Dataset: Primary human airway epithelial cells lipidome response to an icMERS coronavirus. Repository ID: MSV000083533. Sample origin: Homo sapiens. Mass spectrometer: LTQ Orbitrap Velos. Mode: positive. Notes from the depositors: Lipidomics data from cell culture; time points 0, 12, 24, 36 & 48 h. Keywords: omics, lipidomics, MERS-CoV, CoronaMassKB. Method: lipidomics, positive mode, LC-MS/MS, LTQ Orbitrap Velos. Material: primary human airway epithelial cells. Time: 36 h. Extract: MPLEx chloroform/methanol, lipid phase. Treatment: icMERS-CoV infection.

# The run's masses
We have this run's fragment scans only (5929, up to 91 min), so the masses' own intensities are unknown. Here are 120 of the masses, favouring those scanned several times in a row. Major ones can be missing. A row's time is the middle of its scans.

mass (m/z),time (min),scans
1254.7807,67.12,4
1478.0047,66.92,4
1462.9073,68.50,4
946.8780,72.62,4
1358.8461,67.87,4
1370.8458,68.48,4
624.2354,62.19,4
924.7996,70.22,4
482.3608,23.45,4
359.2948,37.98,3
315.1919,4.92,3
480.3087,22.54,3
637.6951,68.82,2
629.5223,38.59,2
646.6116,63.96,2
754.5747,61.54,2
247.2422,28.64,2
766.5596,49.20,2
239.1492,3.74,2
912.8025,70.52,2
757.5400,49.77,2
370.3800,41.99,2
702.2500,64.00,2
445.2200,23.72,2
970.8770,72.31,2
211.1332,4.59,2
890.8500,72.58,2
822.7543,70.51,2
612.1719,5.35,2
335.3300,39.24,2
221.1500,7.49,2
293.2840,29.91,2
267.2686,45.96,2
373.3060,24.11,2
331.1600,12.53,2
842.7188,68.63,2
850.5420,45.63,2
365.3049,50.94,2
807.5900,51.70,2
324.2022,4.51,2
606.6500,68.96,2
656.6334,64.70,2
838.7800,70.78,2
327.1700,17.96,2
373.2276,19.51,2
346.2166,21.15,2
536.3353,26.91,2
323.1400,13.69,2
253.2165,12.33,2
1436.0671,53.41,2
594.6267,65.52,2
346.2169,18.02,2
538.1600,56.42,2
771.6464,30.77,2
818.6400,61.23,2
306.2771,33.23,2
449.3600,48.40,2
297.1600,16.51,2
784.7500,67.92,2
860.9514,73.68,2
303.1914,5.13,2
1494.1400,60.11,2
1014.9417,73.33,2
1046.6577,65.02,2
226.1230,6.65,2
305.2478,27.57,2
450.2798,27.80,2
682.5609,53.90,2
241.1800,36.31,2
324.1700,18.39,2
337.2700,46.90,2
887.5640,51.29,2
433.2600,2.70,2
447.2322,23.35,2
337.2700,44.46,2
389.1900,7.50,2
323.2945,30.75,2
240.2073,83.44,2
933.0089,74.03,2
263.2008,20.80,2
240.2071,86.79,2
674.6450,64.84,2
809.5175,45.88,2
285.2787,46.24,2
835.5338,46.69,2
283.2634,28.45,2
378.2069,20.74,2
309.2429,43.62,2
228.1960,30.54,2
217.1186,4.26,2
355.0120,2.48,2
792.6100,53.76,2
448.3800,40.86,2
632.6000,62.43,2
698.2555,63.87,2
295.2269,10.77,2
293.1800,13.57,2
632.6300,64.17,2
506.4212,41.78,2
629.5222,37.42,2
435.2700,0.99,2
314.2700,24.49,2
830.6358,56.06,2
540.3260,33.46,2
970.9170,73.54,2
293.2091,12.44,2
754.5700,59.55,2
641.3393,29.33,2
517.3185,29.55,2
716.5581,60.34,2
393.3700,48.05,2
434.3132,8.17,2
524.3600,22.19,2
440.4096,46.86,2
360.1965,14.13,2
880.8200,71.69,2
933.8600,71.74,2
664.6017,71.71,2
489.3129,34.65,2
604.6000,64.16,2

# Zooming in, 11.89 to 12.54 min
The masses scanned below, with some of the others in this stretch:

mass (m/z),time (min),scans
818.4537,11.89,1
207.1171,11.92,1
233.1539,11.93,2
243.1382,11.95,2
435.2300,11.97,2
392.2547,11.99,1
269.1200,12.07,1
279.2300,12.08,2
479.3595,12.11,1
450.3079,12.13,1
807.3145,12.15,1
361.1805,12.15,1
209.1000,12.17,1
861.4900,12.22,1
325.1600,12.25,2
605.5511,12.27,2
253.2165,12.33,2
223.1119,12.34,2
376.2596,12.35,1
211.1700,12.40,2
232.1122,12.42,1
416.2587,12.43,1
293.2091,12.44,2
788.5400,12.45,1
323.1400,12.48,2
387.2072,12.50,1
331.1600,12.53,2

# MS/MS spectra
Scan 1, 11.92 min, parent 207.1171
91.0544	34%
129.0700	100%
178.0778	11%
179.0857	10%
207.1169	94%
Composition C16H15+; not identified further.
Peak assignments:
- 91.0544 = C7H7+
- 129.0700 = C10H9+ (loss of C6H6)
- 178.0778 = C14H10+•
- 179.0857 = C14H11+ (loss of C2H4)
- 207.1169 = C16H15+ precursor

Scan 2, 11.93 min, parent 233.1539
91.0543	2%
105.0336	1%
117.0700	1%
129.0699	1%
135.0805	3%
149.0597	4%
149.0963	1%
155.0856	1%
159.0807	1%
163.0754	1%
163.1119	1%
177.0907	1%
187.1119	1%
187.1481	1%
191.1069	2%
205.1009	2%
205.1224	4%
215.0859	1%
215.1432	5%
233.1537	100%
Composition C15H21O2+; not identified further.
Peak assignments:
- 91.0543 = C7H7+
- 105.0336 = C7H5O+
- 117.0700 = C9H9+
- 129.0699 = C10H9+
- 135.0805 = C9H11O+ (loss of C6H10O)
- 149.0597 = C9H9O2+ (loss of C6H12)
- 149.0963 = C10H13O+ (loss of C5H8O)
- 155.0856 = C12H11+
- 159.0807 = C11H11O+ (loss of C4H10O)
- 163.0754 = C10H11O2+ (loss of C5H10)
- 163.1119 = C11H15O+ (loss of C4H6O)
- 177.0907 = C11H13O2+ (loss of C4H8)
- 187.1119 = C13H15O+ (loss of C2H6O)
- 187.1481 = C14H19+ (loss of CH2O2)
- 191.1069 = C12H15O2+ (loss of C3H6)
- 205.1224 = C13H17O2+ (loss of C2H4)
- 215.1432 = C15H19O+ (loss of H2O)
- 233.1537 = C15H21O2+ precursor

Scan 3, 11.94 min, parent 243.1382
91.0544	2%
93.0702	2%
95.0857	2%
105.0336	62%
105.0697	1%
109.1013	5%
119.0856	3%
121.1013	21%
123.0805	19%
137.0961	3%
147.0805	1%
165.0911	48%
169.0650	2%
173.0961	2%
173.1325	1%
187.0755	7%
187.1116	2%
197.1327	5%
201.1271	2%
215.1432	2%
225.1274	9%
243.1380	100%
Composition C16H19O2+; not identified further.
Peak assignments:
- 105.0336 = C7H5O+
- 109.1013 = C8H13+
- 119.0856 = C9H11+
- 121.1013 = C9H13+
- 123.0805 = C8H11O+
- 137.0961 = C9H13O+
- 165.0911 = C10H13O2+ (loss of C6H6)
- 187.0755 = C12H11O2+ (loss of C4H8)
- 197.1327 = C15H17+ (loss of CH2O2)
- 225.1274 = C16H17O+ (loss of H2O)
- 243.1380 = C16H19O2+ precursor

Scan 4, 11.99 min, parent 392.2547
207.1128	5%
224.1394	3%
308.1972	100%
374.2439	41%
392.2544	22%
C21H34N3O4+; most likely C21H33N3O4 as [M+H]+. No structure assigned. Likely class: Benzene and substituted derivatives.
Possible structures for C21H33N3O4 [M+H]+ (probability):
- CC(C)(C)C(=O)Nc1cc(NC(=O)C(C)(C)C)c(O)c(NC(=O)C(C)(C)C)c1 (in silico) 0.04
- CC(C)CC(=O)Nc1cc(NC(=O)CC(C)C)c(O)c(NC(=O)CC(C)C)c1 (in silico) 0.04
- CCCCC(=O)Nc1cc(NC(=O)CCCC)c(O)c(NC(=O)CCCC)c1 (in silico) 0.03
- something else 0.89
Peak assignments:
- 207.1128 = C11H15N2O2+
- 308.1972 = C16H26N3O3+ (loss of C5H8O)
- 374.2439 = C21H32N3O3+ (loss of H2O)
- 392.2544 = C21H34N3O4+ precursor

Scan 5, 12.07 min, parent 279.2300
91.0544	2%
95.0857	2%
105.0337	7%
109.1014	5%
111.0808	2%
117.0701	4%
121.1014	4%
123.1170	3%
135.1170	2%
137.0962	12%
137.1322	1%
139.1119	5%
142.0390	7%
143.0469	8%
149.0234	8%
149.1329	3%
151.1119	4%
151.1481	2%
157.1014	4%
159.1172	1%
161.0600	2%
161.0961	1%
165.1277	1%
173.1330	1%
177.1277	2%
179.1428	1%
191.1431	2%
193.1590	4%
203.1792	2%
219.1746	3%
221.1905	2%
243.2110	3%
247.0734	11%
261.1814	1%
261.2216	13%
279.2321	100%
Composition C18H31O2+; not identified further.
Peak assignments:
- 91.0544 = C7H7+
- 95.0857 = C7H11+
- 105.0337 = C7H5O+
- 109.1014 = C8H13+
- 111.0808 = C7H11O+
- 117.0701 = C9H9+
- 121.1014 = C9H13+
- 123.1170 = C9H15+
- 135.1170 = C10H15+
- 137.0962 = C9H13O+
- 137.1322 = C10H17+
- 139.1119 = C9H15O+
- 149.1329 = C11H17+
- 151.1119 = C10H15O+
- 151.1481 = C11H19+
- 165.1277 = C11H17O+
- 177.1277 = C12H17O+
- 179.1428 = C12H19O+
- 191.1431 = C13H19O+ (loss of C5H12O)
- 193.1590 = C13H21O+ (loss of C5H10O)
- 203.1792 = C15H23+ (loss of C3H8O2)
- 219.1746 = C15H23O+ (loss of C3H8O)
- 221.1905 = C15H25O+ (loss of C3H6O)
- 243.2110 = C18H27+ (loss of 2 H2O)
- 261.2216 = C18H29O+ (loss of H2O)
- 279.2321 = C18H31O2+ precursor

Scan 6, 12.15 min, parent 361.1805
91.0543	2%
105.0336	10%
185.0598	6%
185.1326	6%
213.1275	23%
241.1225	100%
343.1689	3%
C24H25O3+; most likely C24H24O3 as [M+H]+. No structure assigned. Another ion of the same compound would help confirm this.
Peak assignments:
- 105.0336 = C7H5O+
- 185.0598 = C12H9O2+
- 185.1326 = C14H17+
- 213.1275 = C15H17O+
- 241.1225 = C16H17O2+

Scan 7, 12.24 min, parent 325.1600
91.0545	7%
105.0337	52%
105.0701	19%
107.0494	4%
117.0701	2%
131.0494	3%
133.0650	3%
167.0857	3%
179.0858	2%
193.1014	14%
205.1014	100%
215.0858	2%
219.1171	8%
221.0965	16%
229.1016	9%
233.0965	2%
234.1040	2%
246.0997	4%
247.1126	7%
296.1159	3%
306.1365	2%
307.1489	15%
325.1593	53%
Composition C24H21O+; not identified further.
Peak assignments:
- 91.0545 = C7H7+
- 105.0337 = C7H5O+
- 105.0701 = C8H9+
- 193.1014 = C15H13+
- 205.1014 = C16H13+
- 219.1171 = C17H15+
- 221.0965 = C16H13O+
- 229.1016 = C18H13+ (loss of C6H8O)
- 247.1126 = C18H15O+ (loss of C6H6)
- 307.1489 = C24H19+ (loss of H2O)
- 325.1593 = C24H21O+ precursor

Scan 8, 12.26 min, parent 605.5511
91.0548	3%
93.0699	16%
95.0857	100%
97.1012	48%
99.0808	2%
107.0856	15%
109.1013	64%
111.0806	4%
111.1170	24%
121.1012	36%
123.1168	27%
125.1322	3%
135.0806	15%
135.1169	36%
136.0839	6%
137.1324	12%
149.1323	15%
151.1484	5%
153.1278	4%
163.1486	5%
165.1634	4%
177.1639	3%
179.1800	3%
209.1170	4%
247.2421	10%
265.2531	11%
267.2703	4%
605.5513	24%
Composition C39H73O4+; not identified further. Likely class: Glycerolipids.
Peak assignments:
- 93.0699 = C7H9+
- 95.0857 = C7H11+
- 97.1012 = C7H13+
- 107.0856 = C8H11+
- 109.1013 = C8H13+
- 111.0806 = C7H11O+
- 111.1170 = C8H15+
- 121.1012 = C9H13+
- 123.1168 = C9H15+
- 135.0806 = C9H11O+
- 135.1169 = C10H15+
- 137.1324 = C10H17+
- 149.1323 = C11H17+
- 151.1484 = C11H19+
- 163.1486 = C12H19+
- 165.1634 = C12H21+
- 209.1170 = C12H17O3+
- 247.2421 = C18H31+
- 265.2531 = C18H33O+
- 605.5513 = C39H73O4+ precursor

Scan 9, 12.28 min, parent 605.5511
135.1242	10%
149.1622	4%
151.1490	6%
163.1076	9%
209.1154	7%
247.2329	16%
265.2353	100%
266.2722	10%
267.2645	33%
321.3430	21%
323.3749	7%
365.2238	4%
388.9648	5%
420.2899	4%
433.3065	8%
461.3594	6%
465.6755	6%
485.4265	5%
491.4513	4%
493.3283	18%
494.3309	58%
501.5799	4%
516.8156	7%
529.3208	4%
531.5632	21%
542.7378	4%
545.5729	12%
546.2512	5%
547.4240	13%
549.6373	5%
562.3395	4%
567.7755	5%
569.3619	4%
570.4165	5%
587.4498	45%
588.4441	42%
Composition C39H73O4+; not identified further. A better scan would help confirm this.

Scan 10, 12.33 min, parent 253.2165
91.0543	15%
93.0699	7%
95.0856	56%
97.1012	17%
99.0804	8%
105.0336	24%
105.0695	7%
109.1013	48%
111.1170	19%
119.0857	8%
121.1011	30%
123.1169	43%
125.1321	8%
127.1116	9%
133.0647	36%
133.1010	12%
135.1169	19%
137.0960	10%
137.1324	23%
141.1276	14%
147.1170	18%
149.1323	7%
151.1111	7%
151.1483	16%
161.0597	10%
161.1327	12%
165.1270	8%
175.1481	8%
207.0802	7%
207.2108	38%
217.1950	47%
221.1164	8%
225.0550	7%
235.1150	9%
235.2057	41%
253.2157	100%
Composition C16H29O2+; not identified further.
Peak assignments:
- 91.0543 = C7H7+
- 93.0699 = C7H9+
- 95.0856 = C7H11+
- 97.1012 = C7H13+
- 99.0804 = C6H11O+
- 105.0695 = C8H9+
- 109.1013 = C8H13+
- 111.1170 = C8H15+
- 119.0857 = C9H11+
- 121.1011 = C9H13+
- 123.1169 = C9H15+
- 125.1321 = C9H17+
- 127.1116 = C8H15O+
- 133.1010 = C10H13+
- 135.1169 = C10H15+
- 137.0960 = C9H13O+
- 137.1324 = C10H17+
- 141.1276 = C9H17O+
- 149.1323 = C11H17+
- 151.1111 = C10H15O+
- 151.1483 = C11H19+
- 165.1270 = C11H17O+ (loss of C5H12O)
- 175.1481 = C13H19+
- 207.2108 = C15H27+ (loss of CH2O2)
- 217.1950 = C16H25+ (loss of 2 H2O)
- 235.2057 = C16H27O+ (loss of H2O)
- 253.2157 = C16H29O2+ precursor

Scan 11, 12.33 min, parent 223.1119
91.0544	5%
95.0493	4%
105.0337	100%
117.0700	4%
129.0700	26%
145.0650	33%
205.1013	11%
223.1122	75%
C16H15O+; most likely C16H14O as [M+H]+. No structure assigned.
Peak assignments:
- 91.0544 = C7H7+
- 105.0337 = C7H5O+
- 117.0700 = C9H9+
- 129.0700 = C10H9+ (loss of C6H6O)
- 145.0650 = C10H9O+ (loss of C6H6)
- 205.1013 = C16H13+ (loss of H2O)
- 223.1122 = C16H15O+ precursor

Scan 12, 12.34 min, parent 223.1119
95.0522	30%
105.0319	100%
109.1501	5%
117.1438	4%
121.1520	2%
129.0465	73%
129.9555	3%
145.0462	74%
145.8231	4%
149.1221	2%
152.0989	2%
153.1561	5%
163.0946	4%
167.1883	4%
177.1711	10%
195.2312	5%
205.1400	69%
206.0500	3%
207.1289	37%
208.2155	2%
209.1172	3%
Composition C16H15O+; not identified further. A better scan would help confirm this. Much of the strong signal is not assigned to this ion.

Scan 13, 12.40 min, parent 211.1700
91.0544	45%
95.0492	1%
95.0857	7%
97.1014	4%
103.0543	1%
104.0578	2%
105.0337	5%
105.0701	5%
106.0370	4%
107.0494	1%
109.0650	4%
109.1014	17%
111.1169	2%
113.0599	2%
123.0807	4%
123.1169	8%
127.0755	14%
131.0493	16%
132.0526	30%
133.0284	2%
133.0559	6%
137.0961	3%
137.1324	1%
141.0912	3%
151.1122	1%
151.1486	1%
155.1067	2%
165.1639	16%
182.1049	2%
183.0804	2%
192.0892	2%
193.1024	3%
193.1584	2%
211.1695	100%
C13H23O2+; most likely C13H22O2 as [M+H]+. No structure assigned.
Possible structures for C13H22O2 [M+H]+ (probability):
- 2-heptyl-3,4-dimethyl-2H-furan-5-one, CCCCCCCC1OC(=O)C(C)=C1C 0.18
- 5-methyl-3-(5-methylheptyl)furan-2(5H)-one, CCC(C)CCCCC1=CC(C)OC1=O 0.07
- something else 0.75
Peak assignments:
- 91.0544 = C7H7+
- 95.0857 = C7H11+
- 97.1014 = C7H13+
- 105.0701 = C8H9+
- 109.0650 = C7H9O+
- 109.1014 = C8H13+
- 123.0807 = C8H11O+ (loss of C5H12O)
- 123.1169 = C9H15+ (loss of C4H8O2)
- 127.0755 = C7H11O2+ (loss of C6H12)
- 137.0961 = C9H13O+ (loss of C4H10O)
- 141.0912 = C8H13O2+ (loss of C5H10)
- 155.1067 = C9H15O2+ (loss of C4H8)
- 165.1639 = C12H21+ (loss of CH2O2)
- 193.1584 = C13H21O+ (loss of H2O)
- 211.1695 = C13H23O2+ precursor

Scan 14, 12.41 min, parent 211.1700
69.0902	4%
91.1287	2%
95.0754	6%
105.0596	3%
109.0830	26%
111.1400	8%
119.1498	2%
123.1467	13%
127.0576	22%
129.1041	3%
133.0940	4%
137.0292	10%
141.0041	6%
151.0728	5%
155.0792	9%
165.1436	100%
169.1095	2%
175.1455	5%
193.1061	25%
Composition C13H23O2+; not identified further. A better scan would help confirm this. Much of the strong signal is not assigned to this ion.

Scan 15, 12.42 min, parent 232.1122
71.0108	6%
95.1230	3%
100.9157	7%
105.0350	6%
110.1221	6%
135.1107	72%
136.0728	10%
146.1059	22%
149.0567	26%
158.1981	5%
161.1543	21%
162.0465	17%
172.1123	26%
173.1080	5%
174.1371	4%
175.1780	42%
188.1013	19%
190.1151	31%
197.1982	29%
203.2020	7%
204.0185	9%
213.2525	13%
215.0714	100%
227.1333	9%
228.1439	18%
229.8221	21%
Unknown.

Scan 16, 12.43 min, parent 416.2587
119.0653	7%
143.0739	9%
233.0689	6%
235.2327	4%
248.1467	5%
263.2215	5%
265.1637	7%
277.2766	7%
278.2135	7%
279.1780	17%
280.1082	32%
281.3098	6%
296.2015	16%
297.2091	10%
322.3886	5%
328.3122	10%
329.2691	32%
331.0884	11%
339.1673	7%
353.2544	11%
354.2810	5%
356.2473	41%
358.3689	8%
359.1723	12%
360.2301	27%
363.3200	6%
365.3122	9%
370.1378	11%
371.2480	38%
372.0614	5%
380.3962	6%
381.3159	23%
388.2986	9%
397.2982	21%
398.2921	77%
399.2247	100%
Tentative composition C28H34NO2+. A better scan would help confirm this. Much of the strong signal is not assigned to this ion.

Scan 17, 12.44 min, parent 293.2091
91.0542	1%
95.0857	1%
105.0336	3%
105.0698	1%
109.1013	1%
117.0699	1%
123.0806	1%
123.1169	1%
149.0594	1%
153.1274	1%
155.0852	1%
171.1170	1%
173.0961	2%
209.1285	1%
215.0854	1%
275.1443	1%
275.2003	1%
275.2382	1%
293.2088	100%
Low-mass fragments fit 123.1169 C9H15+, 109.1013 C8H13+, 105.0698 C8H9+, 95.0857 C7H11+, 91.0542 C7H7+. Commonly read as 91.0542 (benzyl or tropylium), though other structures fit.

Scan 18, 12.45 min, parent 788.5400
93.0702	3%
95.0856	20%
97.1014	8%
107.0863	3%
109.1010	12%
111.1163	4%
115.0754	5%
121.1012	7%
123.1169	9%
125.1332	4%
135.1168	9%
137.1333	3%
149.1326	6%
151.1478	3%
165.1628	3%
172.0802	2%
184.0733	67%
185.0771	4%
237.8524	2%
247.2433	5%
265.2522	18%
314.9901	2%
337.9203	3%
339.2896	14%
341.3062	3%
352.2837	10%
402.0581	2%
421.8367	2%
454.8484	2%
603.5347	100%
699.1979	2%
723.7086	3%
Level 3: PS 36:2 | C42H78NO10P | [M+H]+.
Peak assignments:
- 95.0856 = C7H11+
- 97.1014 = C7H13+
- 109.1010 = C8H13+
- 115.0754 = C6H11O2+
- 121.1012 = C9H13+
- 123.1169 = C9H15+
- 135.1168 = C10H15+
- 149.1326 = C11H17+
- 247.2433 = C18H31+
- 265.2522 = C18H33O+
- 339.2896 = C21H39O3+
- 352.2837 = C21H38NO3+
- 603.5347 = C39H71O4+

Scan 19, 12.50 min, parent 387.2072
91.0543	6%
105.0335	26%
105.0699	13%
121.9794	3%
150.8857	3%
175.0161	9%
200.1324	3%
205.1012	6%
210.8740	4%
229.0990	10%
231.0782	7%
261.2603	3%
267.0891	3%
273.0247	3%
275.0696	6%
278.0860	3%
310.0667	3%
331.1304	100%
Low-mass fragments fit 105.0699 C8H9+, 91.0543 C7H7+.

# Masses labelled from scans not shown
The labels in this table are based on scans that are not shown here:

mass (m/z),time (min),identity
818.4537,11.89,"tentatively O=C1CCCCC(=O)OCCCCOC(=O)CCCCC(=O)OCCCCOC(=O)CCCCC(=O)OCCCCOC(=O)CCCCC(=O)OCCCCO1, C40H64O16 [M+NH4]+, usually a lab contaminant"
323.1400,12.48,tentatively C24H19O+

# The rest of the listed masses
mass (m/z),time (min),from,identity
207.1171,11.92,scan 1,C16H15+
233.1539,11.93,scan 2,C15H21O2+
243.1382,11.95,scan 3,C16H19O2+
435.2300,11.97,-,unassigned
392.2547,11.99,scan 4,probably C21H33N3O4 [M+H]+
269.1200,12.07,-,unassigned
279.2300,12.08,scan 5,C18H31O2+
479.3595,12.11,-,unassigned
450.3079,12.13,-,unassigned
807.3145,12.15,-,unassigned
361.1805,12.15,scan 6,probably C24H24O3 [M+H]+
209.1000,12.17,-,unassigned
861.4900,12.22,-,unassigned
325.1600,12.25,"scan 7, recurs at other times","C24H21O+ (perhaps background, or a peak's tail)"
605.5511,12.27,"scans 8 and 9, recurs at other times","C39H73O4+ (perhaps background, or a peak's tail)"
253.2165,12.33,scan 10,C16H29O2+
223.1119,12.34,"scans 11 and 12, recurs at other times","probably C16H14O [M+H]+ (perhaps background, or a peak's tail)"
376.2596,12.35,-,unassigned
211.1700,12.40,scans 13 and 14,probably C13H22O2 [M+H]+
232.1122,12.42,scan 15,unassigned
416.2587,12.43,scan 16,tentatively C28H34NO2+ (the spectrum may be mixed)
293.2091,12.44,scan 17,unassigned
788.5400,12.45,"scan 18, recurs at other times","PS 36:2, C42H78NO10P [M+H]+ (perhaps background, or a peak's tail)"
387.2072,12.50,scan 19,unassigned
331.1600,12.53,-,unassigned